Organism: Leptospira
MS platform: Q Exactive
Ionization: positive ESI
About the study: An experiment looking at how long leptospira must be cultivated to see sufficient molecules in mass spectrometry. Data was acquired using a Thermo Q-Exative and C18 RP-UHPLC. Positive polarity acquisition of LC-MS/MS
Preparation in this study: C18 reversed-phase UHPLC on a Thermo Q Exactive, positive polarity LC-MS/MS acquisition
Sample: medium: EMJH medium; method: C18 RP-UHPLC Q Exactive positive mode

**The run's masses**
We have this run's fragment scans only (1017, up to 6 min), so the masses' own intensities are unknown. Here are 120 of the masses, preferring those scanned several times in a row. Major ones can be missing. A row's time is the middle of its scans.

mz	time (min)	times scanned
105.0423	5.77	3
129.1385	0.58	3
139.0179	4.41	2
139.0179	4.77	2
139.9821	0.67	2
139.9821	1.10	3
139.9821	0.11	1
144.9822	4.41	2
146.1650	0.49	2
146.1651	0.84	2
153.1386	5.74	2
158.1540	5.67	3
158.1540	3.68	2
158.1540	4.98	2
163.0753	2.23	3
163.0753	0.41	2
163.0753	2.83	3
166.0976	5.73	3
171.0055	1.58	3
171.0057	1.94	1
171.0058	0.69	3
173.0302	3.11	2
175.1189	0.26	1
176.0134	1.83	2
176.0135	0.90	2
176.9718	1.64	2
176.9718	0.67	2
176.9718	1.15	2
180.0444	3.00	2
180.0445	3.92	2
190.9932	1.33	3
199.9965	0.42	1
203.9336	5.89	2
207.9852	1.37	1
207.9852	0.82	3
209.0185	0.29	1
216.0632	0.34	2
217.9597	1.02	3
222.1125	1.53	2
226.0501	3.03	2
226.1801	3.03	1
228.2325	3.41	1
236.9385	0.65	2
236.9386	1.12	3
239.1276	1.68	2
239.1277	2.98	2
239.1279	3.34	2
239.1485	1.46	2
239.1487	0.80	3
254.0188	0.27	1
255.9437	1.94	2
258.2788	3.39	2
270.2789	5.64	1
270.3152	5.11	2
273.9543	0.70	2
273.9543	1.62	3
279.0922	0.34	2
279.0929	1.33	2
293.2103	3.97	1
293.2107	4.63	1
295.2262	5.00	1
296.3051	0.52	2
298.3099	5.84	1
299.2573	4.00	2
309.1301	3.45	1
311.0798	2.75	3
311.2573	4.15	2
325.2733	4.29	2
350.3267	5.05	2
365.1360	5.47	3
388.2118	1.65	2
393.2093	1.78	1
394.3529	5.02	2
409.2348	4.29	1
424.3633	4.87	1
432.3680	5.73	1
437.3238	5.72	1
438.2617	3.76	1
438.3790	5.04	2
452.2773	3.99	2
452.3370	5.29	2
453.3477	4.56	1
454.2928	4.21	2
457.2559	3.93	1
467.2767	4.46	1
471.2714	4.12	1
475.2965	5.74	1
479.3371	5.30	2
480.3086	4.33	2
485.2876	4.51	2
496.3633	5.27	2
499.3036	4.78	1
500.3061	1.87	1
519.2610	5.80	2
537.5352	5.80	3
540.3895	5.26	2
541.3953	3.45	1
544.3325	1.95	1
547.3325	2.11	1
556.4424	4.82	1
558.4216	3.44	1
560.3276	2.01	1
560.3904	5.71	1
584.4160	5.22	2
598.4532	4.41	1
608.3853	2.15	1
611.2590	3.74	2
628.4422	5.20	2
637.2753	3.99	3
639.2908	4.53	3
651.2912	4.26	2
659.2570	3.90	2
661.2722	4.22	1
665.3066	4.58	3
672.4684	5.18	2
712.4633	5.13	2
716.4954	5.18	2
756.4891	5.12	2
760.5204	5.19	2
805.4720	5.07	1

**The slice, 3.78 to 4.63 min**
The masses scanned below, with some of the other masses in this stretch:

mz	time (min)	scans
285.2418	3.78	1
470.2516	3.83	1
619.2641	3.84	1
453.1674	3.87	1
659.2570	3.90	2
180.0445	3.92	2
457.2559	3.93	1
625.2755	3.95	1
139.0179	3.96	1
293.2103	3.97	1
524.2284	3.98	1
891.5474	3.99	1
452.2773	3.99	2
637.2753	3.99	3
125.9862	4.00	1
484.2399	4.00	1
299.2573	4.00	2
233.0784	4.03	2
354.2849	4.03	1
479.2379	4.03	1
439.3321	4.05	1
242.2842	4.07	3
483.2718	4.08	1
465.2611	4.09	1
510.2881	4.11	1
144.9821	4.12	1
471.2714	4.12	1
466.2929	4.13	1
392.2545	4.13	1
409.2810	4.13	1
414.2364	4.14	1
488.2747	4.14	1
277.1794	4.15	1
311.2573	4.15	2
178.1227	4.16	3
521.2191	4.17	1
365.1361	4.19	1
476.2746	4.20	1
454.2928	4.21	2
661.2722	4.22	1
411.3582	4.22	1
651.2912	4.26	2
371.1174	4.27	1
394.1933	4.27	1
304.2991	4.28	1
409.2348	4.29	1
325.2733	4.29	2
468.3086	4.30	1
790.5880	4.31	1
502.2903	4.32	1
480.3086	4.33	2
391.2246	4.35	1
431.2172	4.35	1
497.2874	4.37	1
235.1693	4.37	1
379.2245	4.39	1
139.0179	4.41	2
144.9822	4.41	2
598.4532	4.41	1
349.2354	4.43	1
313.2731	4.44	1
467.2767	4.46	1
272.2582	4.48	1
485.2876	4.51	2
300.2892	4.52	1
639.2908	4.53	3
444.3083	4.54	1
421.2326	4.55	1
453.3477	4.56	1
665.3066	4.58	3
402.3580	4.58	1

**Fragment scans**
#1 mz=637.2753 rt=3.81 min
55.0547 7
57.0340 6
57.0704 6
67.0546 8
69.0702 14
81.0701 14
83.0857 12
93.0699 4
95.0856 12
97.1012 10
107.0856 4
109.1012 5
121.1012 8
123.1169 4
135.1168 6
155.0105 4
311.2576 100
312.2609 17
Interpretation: Best ion formula, uncertain: C25H51O14P2+. Another ion of the same compound would help confirm this.
Peak assignments:
55.0547 = C4H7+
57.0340 = C3H5O+
57.0704 = C4H9+
67.0546 = C5H7+
69.0702 = C5H9+
81.0701 = C6H9+
83.0857 = C6H11+
95.0856 = C7H11+
97.1012 = C7H13+
109.1012 = C8H13+
121.1012 = C9H13+
135.1168 = C10H15+
311.2576 = C19H35O3+

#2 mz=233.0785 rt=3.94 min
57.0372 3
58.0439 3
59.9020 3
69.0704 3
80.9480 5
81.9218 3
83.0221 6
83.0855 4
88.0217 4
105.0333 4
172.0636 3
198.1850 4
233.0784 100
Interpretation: Best ion formula, uncertain: C11H14NaO4+. This scan alone may not settle the call.

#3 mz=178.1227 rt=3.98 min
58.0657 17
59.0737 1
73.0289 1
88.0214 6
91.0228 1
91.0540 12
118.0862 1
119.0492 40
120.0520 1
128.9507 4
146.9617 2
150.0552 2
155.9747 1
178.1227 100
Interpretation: Composition C11H16NO+; not identified further.
Peak assignments:
58.0657 = C3H8N+
91.0540 = C7H7+
119.0492 = C8H7O+
178.1227 = C11H16NO+ (precursor)
Candidates for C11H16NO [M]+, with the chance of each:
(3-formylphenyl)methyl-trimethylazanium, C[N+](C)(C)Cc1cccc(C=O)c1 (34%)
(2-formylphenyl)methyl-trimethylazanium, C[N+](C)(C)Cc1ccccc1C=O (27%)
trimethyl(phenacyl)azanium, C[N+](C)(C)CC(=O)c1ccccc1 (16%)
(4-formylphenyl)methyl-trimethylazanium, C[N+](C)(C)Cc1ccc(C=O)cc1 (4%)
something else (19%)

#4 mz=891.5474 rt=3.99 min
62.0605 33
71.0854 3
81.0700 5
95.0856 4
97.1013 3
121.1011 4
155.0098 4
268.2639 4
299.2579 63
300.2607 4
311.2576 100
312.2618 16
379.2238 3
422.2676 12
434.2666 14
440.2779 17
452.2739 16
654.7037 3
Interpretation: By mass alone: 81.0700 C6H9+, 62.0605 C2H8NO+. Formula: undetermined. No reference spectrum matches.

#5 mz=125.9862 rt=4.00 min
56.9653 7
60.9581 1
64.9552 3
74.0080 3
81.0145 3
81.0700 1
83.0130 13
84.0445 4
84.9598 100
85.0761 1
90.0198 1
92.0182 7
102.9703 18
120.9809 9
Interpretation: Likely calcium adduct ion: CaC3H4NO2+.

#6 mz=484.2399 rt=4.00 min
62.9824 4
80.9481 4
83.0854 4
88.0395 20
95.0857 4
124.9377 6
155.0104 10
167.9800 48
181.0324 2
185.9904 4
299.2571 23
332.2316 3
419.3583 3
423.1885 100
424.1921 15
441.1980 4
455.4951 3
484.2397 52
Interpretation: By mass alone: 88.0395 C3H6NO2+. Formula: undetermined. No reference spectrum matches.

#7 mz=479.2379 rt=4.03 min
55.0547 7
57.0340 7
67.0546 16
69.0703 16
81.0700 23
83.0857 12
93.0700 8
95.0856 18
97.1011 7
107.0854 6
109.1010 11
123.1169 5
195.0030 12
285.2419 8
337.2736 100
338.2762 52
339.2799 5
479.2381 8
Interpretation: Composition C20H41NaO9P+; not identified further. Another ion of the same compound would help confirm this.

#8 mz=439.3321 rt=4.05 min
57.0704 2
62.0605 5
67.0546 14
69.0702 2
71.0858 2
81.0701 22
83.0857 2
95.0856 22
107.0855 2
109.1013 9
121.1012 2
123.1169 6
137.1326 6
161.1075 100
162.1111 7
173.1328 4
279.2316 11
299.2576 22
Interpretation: Best ion formula, uncertain: C28H43N2O2+.
Peak assignments:
62.0605 = C2H8NO+
67.0546 = C5H7+
81.0701 = C6H9+
95.0856 = C7H11+
109.1013 = C8H13+
123.1169 = C9H15+
137.1326 = C10H17+
161.1075 = C10H13N2+
279.2316 = C18H31O2+

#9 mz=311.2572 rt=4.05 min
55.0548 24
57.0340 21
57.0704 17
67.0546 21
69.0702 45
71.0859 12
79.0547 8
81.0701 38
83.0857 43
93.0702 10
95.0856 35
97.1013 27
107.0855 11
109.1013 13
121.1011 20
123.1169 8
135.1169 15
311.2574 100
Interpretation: Composition C19H35O3+; not identified further. Class: Glycerolipids. May be an in-source fragment.
Peak assignments:
55.0548 = C4H7+
57.0340 = C3H5O+
57.0704 = C4H9+
67.0546 = C5H7+
69.0702 = C5H9+
71.0859 = C5H11+
79.0547 = C6H7+
81.0701 = C6H9+
83.0857 = C6H11+
93.0702 = C7H9+
95.0856 = C7H11+
97.1013 = C7H13+
107.0855 = C8H11+
109.1013 = C8H13+
121.1011 = C9H13+
123.1169 = C9H15+
135.1169 = C10H15+
311.2574 = C19H35O3+ (precursor)

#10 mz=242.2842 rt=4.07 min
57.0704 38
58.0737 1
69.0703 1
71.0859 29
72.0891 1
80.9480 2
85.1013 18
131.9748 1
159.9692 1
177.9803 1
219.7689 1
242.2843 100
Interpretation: Composition C16H36N+; not identified further.
Peak assignments:
57.0704 = C4H9+
71.0859 = C5H11+
85.1013 = C6H13+
242.2843 = C16H36N+ (precursor)

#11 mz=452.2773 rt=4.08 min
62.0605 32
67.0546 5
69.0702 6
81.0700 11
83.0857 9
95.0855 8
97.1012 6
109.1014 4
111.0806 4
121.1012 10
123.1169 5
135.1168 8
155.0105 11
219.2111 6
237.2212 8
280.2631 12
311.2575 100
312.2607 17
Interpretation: Lipid: LPE 16:1 (C21H42NO7P, [M+H]+).
Peak assignments:
62.0605 = C2H8NO+
67.0546 = C5H7+
69.0702 = C5H9+
81.0700 = C6H9+
83.0857 = C6H11+
95.0855 = C7H11+
97.1012 = C7H13+
109.1014 = C8H13+
111.0806 = C7H11O+
121.1012 = C9H13+
123.1169 = C9H15+
135.1168 = C10H15+
155.0105 = C3H8O5P+
219.2111 = C16H27+
237.2212 = C16H29O+
280.2631 = C18H34NO+
311.2575 = C19H35O3+

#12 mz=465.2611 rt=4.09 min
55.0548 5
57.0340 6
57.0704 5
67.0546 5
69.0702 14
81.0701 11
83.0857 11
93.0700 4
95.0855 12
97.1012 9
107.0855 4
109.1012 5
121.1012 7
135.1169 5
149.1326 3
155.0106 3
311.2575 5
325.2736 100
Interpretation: Tentatively the lipid LPG 16:1 (C22H43O9P, [M+H-H2O]+). Another ion of the same compound would help confirm this.
Peak assignments:
55.0548 = C4H7+
57.0340 = C3H5O+
57.0704 = C4H9+
67.0546 = C5H7+
69.0702 = C5H9+
81.0701 = C6H9+
83.0857 = C6H11+
93.0700 = C7H9+
95.0855 = C7H11+
97.1012 = C7H13+
109.1012 = C8H13+
121.1012 = C9H13+
135.1169 = C10H15+
311.2575 = C19H35O3+
325.2736 = C20H37O3+

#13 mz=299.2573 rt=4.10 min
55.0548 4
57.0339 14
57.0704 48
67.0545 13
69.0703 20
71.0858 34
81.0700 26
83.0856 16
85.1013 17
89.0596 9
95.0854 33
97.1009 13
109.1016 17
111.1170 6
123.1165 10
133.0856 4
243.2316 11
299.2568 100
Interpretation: Composition C18H35O3+; not identified further.
Peak assignments:
55.0548 = C4H7+
57.0339 = C3H5O+
57.0704 = C4H9+
67.0545 = C5H7+
69.0703 = C5H9+
71.0858 = C5H11+
81.0700 = C6H9+
83.0856 = C6H11+
85.1013 = C6H13+
95.0854 = C7H11+
97.1009 = C7H13+
109.1016 = C8H13+
111.1170 = C8H15+
123.1165 = C9H15+
243.2316 = C15H31O2+
299.2568 = C18H35O3+ (precursor)

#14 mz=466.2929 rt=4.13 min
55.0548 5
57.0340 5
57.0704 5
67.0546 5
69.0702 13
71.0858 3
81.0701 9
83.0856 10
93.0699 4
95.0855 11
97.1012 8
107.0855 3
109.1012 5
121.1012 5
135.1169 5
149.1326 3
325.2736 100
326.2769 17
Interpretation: LPE 17:1, C22H44NO7P, [M+H]+; lysophosphatidylethanolamine by its class-specific fragments.
Peak assignments:
55.0548 = C4H7+
57.0340 = C3H5O+
57.0704 = C4H9+
67.0546 = C5H7+
69.0702 = C5H9+
81.0701 = C6H9+
83.0856 = C6H11+
95.0855 = C7H11+
97.1012 = C7H13+
109.1012 = C8H13+
121.1012 = C9H13+
135.1169 = C10H15+
325.2736 = C20H37O3+

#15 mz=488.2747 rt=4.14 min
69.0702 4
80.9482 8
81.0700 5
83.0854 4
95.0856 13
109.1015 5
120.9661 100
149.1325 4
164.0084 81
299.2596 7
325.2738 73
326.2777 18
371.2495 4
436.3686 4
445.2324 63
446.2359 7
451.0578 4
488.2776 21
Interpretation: Comes out with scan 14, and together they fit one molecule, C22H44NO7P, as [M+H]+ there and [M+Na]+ here. So this ion is probably C22H44NNaO7P+.
Peak assignments:
69.0702 = C5H9+
81.0700 = C6H9+
95.0856 = C7H11+
109.1015 = C8H13+
164.0084 = C2H8NNaO4P+
325.2738 = C20H37O3+
445.2324 = C20H39NaO7P+
488.2776 = C22H44NNaO7P+ (precursor)

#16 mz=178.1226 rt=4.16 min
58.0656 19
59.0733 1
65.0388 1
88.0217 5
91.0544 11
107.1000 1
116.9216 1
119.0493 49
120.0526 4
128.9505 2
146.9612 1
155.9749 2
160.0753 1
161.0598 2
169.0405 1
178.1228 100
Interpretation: Composition C11H16NO+; not identified further.
Peak assignments:
58.0656 = C3H8N+
91.0544 = C7H7+
119.0493 = C8H7O+
178.1228 = C11H16NO+ (precursor)
Candidates for C11H16NO [M]+, with the chance of each:
(3-formylphenyl)methyl-trimethylazanium, C[N+](C)(C)Cc1cccc(C=O)c1 (34%)
(2-formylphenyl)methyl-trimethylazanium, C[N+](C)(C)Cc1ccccc1C=O (27%)
trimethyl(phenacyl)azanium, C[N+](C)(C)CC(=O)c1ccccc1 (16%)
(4-formylphenyl)methyl-trimethylazanium, C[N+](C)(C)Cc1ccc(C=O)cc1 (4%)
something else (19%)

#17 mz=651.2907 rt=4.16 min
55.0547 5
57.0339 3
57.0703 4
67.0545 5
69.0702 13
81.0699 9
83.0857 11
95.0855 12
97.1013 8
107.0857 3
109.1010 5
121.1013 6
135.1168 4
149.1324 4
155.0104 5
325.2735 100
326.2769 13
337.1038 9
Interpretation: By mass alone: 121.1013 C9H13+, 109.1010 C8H13+, 97.1013 C7H13+, 95.0855 C7H11+, 83.0857 C6H11+, 81.0699 C6H9+, 69.0702 C5H9+. Tentative formulas, best first: C35H43N2O10+ 0.16. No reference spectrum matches.

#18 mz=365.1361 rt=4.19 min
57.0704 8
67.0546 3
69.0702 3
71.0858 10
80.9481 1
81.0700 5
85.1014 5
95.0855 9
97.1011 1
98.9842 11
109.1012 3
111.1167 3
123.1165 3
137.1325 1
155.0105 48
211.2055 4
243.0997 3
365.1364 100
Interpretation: Tentatively Di(propylene glycol) dibenzoate, CC(COCC(C)OC(=O)c1ccccc1)OC(=O)c1ccccc1 or a related isomer (C20H22O5, [M+Na]+). Another ion of the same compound would help confirm this.
Peak assignments:
57.0704 = C4H9+
67.0546 = C5H7+
69.0702 = C5H9+
71.0858 = C5H11+
81.0700 = C6H9+
85.1014 = C6H13+
95.0855 = C7H11+
109.1012 = C8H13+
111.1167 = C8H15+
123.1165 = C9H15+
243.0997 = C13H16NaO3+
365.1364 = C20H22NaO5+ (precursor)

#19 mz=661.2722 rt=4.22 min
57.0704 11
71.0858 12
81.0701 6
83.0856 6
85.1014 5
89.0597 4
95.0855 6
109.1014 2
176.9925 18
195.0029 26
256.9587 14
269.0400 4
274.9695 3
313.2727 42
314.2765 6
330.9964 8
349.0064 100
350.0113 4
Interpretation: By mass alone: 95.0855 C7H11+, 85.1014 C6H13+, 83.0856 C6H11+, 81.0701 C6H9+, 71.0858 C5H11+, 57.0704 C4H9+. Formula: undetermined. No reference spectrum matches.

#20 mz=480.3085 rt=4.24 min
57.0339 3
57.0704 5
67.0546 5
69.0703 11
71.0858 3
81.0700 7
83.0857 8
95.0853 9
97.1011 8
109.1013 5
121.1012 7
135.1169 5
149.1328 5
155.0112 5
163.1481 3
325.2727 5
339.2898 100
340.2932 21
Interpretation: Fragments are those of a lysophosphatidylethanolamine. Mass fits LPE 18:1, C23H46NO7P, as [M+H]+.
Peak assignments:
57.0704 = C4H9+
67.0546 = C5H7+
69.0703 = C5H9+
81.0700 = C6H9+
83.0857 = C6H11+
95.0853 = C7H11+
97.1011 = C7H13+
109.1013 = C8H13+
121.1012 = C9H13+
135.1169 = C10H15+
149.1328 = C11H17+
155.0112 = C3H8O5P+
339.2898 = C21H39O3+

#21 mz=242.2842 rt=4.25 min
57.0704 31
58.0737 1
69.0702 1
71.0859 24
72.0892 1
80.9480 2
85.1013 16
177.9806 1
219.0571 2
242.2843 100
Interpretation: Composition C16H36N+; not identified further.
Peak assignments:
57.0704 = C4H9+
71.0859 = C5H11+
85.1013 = C6H13+
242.2843 = C16H36N+ (precursor)

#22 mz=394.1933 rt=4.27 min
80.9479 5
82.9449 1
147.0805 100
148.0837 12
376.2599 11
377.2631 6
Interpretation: Tentative formulas, best first: C25H29ClNO+ 0.13. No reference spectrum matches.

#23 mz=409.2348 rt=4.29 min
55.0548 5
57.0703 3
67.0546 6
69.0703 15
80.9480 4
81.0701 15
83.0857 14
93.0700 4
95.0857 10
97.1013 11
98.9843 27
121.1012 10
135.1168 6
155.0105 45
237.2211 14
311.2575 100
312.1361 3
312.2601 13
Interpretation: Tentatively the lipid LPA 16:1 (C19H37O7P, [M+H]+).
Peak assignments:
55.0548 = C4H7+
67.0546 = C5H7+
69.0703 = C5H9+
81.0701 = C6H9+
83.0857 = C6H11+
95.0857 = C7H11+
97.1013 = C7H13+
98.9843 = H4O4P+
121.1012 = C9H13+
135.1168 = C10H15+
155.0105 = C3H8O5P+
237.2211 = C16H29O+
311.2575 = C19H35O3+

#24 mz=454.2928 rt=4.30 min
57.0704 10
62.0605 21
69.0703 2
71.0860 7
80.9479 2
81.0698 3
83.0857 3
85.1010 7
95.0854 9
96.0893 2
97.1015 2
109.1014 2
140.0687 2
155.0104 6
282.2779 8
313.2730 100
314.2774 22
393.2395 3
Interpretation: lysophosphatidylethanolamine; LPE 16:0; C21H44NO7P; [M+H]+.
Peak assignments:
57.0704 = C4H9+
62.0605 = C2H8NO+
71.0860 = C5H11+
85.1010 = C6H13+
95.0854 = C7H11+
155.0104 = C3H8O5P+
313.2730 = C19H37O3+

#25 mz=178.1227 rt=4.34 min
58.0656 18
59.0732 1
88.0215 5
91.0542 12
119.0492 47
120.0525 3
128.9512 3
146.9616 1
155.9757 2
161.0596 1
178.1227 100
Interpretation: Composition C11H16NO+; not identified further. Class: Benzene and substituted derivatives.
Peak assignments:
58.0656 = C3H8N+
91.0542 = C7H7+
119.0492 = C8H7O+
178.1227 = C11H16NO+ (precursor)
Candidates for C11H16NO [M]+, with the chance of each:
(3-formylphenyl)methyl-trimethylazanium, C[N+](C)(C)Cc1cccc(C=O)c1 (34%)
(2-formylphenyl)methyl-trimethylazanium, C[N+](C)(C)Cc1ccccc1C=O (27%)
trimethyl(phenacyl)azanium, C[N+](C)(C)CC(=O)c1ccccc1 (16%)
(4-formylphenyl)methyl-trimethylazanium, C[N+](C)(C)Cc1ccc(C=O)cc1 (4%)
something else (19%)

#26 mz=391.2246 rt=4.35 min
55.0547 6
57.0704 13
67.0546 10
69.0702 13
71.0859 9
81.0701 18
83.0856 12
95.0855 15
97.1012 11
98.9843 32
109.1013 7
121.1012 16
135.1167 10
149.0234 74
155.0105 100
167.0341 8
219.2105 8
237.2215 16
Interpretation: Elutes with scan 23, and together they fit one molecule, C19H37O7P, as [M+H]+ there and [M+H-H2O]+ here. The ion is then C19H36O6P+.
Peak assignments:
55.0547 = C4H7+
57.0704 = C4H9+
67.0546 = C5H7+
69.0702 = C5H9+
71.0859 = C5H11+
81.0701 = C6H9+
83.0856 = C6H11+
95.0855 = C7H11+
97.1012 = C7H13+
98.9843 = H4O4P+
109.1013 = C8H13+
121.1012 = C9H13+
135.1167 = C10H15+
149.0234 = C8H5O3+
155.0105 = C3H8O5P+
219.2105 = C16H27+
237.2215 = C16H29O+

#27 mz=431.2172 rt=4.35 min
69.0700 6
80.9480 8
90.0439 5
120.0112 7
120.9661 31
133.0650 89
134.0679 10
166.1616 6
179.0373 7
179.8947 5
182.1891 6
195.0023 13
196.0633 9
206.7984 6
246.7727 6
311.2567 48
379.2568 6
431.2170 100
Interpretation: Elutes with scan 23, and together they fit one molecule, C19H37O7P, as [M+H]+ there and [M+Na]+ here. Tentatively the lipid LPA 16:1 (C19H37O7P, [M+Na]+). Another ion of the same compound would help confirm this.
Peak assignments:
69.0700 = C5H9+
133.0650 = C9H9O+
195.0023 = C3H9NaO6P+
311.2567 = C17H36NaO3+
431.2170 = C19H37NaO7P+ (precursor)

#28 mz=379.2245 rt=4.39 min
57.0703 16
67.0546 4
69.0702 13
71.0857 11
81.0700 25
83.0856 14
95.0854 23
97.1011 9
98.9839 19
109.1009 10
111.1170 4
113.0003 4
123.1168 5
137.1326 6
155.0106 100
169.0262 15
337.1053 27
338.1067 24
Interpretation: By mass alone: 137.1326 C10H17+, 109.1009 C8H13+, 97.1011 C7H13+, 95.0854 C7H11+, 83.0856 C6H11+, 81.0700 C6H9+, 71.0857 C5H11+, 69.0702 C5H9+, 57.0703 C4H9+. Tentative formulas, best first: C18H36O6P+ 0.20. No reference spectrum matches.

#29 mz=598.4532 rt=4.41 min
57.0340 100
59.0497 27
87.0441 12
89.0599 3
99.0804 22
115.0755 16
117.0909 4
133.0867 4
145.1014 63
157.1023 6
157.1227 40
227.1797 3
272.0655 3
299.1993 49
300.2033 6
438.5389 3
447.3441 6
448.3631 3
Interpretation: Best ion formula, uncertain: C30H64NO10+.
Peak assignments:
57.0340 = C3H5O+
59.0497 = C3H7O+
87.0441 = C4H7O2+
99.0804 = C6H11O+
115.0755 = C6H11O2+
117.0909 = C6H13O2+
133.0867 = C6H13O3+
145.1014 = C11H13+
157.1023 = C12H13+
157.1227 = C9H17O2+
Candidates for C30H60O10 [M+NH4]+, with the chance of each:
C=CCOCC(C)OCC(C)OCC(C)OCC(C)OCC(C)OCC(C)OCC(C)OCC(C)OCC(C)O (in silico) (11%)
something else (89%)

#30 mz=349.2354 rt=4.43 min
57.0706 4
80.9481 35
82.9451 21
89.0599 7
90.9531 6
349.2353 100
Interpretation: Composition C19H34NaO4+; not identified further. Another ion of the same compound would help confirm this.

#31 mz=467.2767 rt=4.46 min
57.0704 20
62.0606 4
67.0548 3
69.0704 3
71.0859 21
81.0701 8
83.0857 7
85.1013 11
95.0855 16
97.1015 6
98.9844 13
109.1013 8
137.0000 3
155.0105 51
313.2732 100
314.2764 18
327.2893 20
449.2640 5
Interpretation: Best ion formula, uncertain: C22H44O8P+. Class: Glycerophospholipids.
Peak assignments:
57.0704 = C4H9+
71.0859 = C5H11+
81.0701 = C6H9+
83.0857 = C6H11+
85.1013 = C6H13+
95.0855 = C7H11+
97.1015 = C7H13+
98.9844 = H4O4P+
109.1013 = C8H13+
155.0105 = C3H8O5P+
313.2732 = C19H37O3+
327.2893 = C20H39O3+

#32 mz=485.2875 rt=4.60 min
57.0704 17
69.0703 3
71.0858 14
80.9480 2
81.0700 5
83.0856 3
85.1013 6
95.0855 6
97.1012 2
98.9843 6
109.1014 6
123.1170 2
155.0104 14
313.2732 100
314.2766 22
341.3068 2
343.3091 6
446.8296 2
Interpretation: C22H45O9P, [M+H]+: LPG 16:0 or an isomer (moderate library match). Branching and the place of the chain on the backbone are not determined.
Peak assignments:
109.1014 = C8H13+
155.0104 = C3H8O5P+
313.2732 = C19H37O3+

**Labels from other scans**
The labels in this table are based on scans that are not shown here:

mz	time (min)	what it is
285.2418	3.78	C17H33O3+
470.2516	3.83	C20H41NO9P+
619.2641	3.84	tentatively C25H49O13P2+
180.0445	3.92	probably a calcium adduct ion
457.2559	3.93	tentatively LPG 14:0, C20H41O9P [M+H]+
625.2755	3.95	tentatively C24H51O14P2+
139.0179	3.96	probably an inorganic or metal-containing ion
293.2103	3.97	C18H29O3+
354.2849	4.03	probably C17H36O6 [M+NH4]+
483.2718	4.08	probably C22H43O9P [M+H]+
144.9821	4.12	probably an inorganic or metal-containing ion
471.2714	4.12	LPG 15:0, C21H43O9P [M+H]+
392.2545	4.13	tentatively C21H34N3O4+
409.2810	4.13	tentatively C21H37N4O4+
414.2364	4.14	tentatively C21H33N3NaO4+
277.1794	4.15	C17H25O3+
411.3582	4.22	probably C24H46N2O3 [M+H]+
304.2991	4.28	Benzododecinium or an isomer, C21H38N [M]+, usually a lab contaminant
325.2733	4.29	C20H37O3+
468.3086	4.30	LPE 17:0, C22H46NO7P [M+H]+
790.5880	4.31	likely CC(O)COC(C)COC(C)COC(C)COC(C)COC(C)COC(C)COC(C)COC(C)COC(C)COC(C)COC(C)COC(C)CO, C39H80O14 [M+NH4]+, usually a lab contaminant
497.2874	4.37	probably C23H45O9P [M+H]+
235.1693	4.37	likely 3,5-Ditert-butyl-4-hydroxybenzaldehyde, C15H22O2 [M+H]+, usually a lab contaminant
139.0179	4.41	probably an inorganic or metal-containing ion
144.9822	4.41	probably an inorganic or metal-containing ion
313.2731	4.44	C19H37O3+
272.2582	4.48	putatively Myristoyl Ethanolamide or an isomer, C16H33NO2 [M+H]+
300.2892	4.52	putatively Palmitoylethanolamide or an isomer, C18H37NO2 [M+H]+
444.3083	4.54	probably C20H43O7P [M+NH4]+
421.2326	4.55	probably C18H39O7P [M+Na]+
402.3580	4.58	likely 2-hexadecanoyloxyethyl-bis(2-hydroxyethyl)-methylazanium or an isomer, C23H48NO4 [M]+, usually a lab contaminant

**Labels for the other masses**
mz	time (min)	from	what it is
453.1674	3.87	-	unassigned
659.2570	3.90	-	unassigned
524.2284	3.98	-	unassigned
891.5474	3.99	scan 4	unassigned
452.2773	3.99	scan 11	LPE 16:1, C21H42NO7P [M+H]+
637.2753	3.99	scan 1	tentatively C25H51O14P2+
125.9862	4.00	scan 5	probably a calcium adduct ion
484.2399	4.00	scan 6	unassigned
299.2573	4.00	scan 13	C18H35O3+
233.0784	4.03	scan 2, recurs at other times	tentatively C11H14NaO4+ (perhaps background, or a peak's tail)
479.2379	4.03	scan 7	probably C20H41NaO9P+
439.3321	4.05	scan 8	tentatively C28H43N2O2+
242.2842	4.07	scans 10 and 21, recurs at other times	C16H36N+ (perhaps background, or a peak's tail)
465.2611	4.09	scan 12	tentatively LPG 16:1, C22H43O9P [M+H-H2O]+
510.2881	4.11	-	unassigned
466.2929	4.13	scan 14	LPE 17:1, C22H44NO7P [M+H]+
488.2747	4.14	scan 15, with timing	probably [M+Na]+ of the molecule that gives 466.2929 (LPE 17:1)
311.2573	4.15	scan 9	C19H35O3+
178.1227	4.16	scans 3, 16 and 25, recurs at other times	C11H16NO+ (perhaps background, or a peak's tail)
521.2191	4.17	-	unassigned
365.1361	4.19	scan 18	tentatively Di(propylene glycol) dibenzoate or an isomer, C20H22O5 [M+Na]+, usually a lab contaminant
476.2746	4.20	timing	probably [M+Na]+ of the molecule that gives 454.2928 (LPE 16:0)
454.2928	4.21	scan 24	LPE 16:0, C21H44NO7P [M+H]+
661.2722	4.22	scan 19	unassigned
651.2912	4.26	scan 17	unassigned
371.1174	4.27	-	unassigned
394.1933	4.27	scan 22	unassigned
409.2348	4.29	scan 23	tentatively LPA 16:1, C19H37O7P [M+H]+
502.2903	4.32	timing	probably [M+Na]+ of the molecule that gives 480.3086 (LPE 18:1)
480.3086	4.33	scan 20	LPE 18:1, C23H46NO7P [M+H]+
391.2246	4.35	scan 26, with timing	probably [M+H-H2O]+ of the molecule that gives 409.2348 (tentatively LPA 16:1)
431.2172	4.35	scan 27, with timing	probably [M+Na]+ of the molecule that gives 409.2348 (tentatively LPA 16:1)
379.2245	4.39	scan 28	unassigned
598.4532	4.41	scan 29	tentatively C30H64NO10+
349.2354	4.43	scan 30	probably C19H34NaO4+
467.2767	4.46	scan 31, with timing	probably [M+H-H2O]+ of the molecule that gives 485.2876 (tentatively LPG 16:0 or an isomer)
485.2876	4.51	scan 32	tentatively LPG 16:0 or an isomer, C22H45O9P [M+H]+
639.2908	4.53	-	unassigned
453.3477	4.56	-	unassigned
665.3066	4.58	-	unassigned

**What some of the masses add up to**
- At 4.13 min, 2 masses probably come from one molecule, LPE 17:1 (C22H44NO7P): 466.2929 [M+H]+ and 488.2747 [M+Na]+.
- At 4.21 min, 2 masses probably come from one molecule, LPE 16:0 (C21H44NO7P): 454.2928 [M+H]+ and 476.2746 [M+Na]+.
- At 4.29 min, 3 masses probably come from one molecule, tentatively LPA 16:1 (C19H37O7P): 409.2348 [M+H]+, 431.2172 [M+Na]+ and 391.2246 [M+H-H2O]+.
- At 4.33 min, 2 masses probably come from one molecule, LPE 18:1 (C23H46NO7P): 480.3086 [M+H]+ and 502.2903 [M+Na]+.
- At 4.51 min, 2 masses probably come from one molecule, tentatively LPG 16:0 or an isomer (C22H45O9P): 485.2876 [M+H]+ and 467.2767 [M+H-H2O]+.